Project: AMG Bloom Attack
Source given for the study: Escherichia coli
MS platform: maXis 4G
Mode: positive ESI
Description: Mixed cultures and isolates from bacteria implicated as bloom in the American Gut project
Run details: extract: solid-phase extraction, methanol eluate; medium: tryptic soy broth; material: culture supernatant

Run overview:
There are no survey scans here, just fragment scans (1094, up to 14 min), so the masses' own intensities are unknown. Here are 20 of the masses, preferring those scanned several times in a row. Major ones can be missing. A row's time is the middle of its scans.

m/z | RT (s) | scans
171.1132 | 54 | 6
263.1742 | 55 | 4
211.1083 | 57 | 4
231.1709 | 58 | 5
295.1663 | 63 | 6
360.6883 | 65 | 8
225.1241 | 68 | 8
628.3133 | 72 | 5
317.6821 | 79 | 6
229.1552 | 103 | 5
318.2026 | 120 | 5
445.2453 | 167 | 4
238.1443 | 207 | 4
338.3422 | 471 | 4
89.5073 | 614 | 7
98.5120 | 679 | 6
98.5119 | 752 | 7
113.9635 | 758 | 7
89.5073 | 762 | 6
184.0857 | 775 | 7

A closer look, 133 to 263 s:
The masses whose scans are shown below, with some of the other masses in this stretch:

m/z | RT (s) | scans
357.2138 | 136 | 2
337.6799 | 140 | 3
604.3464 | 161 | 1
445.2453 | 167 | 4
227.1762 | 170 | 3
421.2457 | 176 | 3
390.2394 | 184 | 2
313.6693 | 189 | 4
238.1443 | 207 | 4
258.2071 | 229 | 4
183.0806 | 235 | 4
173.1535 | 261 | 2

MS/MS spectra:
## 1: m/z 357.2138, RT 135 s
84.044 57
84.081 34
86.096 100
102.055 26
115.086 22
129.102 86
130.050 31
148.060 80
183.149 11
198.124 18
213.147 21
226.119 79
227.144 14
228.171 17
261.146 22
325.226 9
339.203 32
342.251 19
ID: The ion is C16H29N4O5+.
Annotated peaks: 339.203 = C16H27N4O4+ loss of H2O; 228.171 = C11H22N3O2+ loss of C5H7NO3; 226.119 = C10H16N3O3+ loss of C6H13NO2; 198.124 = C9H16N3O2+ loss of C7H13NO3; 183.149 = C10H19N2O+ loss of C6H10N2O4; 148.060 = C5H10NO4+; 130.050 = C5H8NO3+; 129.102 = C6H13N2O+; 115.086 = C5H11N2O+; 102.055 = C4H8NO2+; 86.096 = C5H12N+; 84.081 = C5H10N+; 84.044 = C4H6NO+

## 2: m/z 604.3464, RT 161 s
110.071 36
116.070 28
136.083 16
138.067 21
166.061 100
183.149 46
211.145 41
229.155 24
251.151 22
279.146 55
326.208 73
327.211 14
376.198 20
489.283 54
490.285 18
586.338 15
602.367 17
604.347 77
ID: Ion C29H46N7O7+, likely [M+H]+ of C29H45N7O7; structure open. Likely class: Polypeptides.
Annotated peaks: 604.347 = C29H46N7O7+ (precursor); 376.198 = C18H26N5O4+; 279.146 = C13H19N4O3+; 251.151 = C12H19N4O2+; 229.155 = C11H21N2O3+; 211.145 = C11H19N2O2+; 183.149 = C10H19N2O+; 166.061 = C7H8N3O2+; 138.067 = C6H8N3O+; 116.070 = C5H10NO2+; 110.071 = C5H8N3+

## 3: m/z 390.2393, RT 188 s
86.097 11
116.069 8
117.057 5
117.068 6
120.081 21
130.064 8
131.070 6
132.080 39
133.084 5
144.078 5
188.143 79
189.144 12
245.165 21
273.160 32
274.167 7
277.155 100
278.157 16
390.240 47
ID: Ion formula probably C21H32N3O4+.
Annotated peaks: 390.240 = C21H32N3O4+ (precursor); 277.155 = C15H21N2O3+ loss of C6H11NO; 273.160 = C16H21N2O2+ loss of C5H11NO2; 245.165 = C15H21N2O+ loss of C6H11NO3; 188.143 = C13H18N+; 132.080 = C9H10N+; 131.070 = C6H11O3+; 120.081 = C8H10N+; 86.097 = C5H12N+

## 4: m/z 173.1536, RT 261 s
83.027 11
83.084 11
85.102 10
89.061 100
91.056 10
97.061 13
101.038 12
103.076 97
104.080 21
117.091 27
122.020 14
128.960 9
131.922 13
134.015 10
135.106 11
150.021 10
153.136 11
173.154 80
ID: Ion C10H21O2+, likely [M+H]+ of C10H20O2; structure open.
Annotated peaks: 173.154 = C10H21O2+ (precursor); 117.091 = C6H13O2+ loss of C4H8; 103.076 = C5H11O2+ loss of C5H10; 85.102 = C6H13+ loss of C4H8O2

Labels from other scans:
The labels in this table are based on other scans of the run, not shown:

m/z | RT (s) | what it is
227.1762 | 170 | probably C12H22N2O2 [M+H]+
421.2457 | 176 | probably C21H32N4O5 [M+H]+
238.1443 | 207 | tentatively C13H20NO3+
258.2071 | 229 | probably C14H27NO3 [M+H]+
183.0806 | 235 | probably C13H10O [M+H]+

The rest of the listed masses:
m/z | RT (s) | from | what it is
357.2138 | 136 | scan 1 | C16H29N4O5+
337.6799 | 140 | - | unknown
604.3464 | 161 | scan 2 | probably C29H45N7O7 [M+H]+
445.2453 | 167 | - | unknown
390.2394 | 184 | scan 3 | tentatively C21H32N3O4+
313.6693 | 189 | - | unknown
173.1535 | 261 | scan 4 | probably C10H20O2 [M+H]+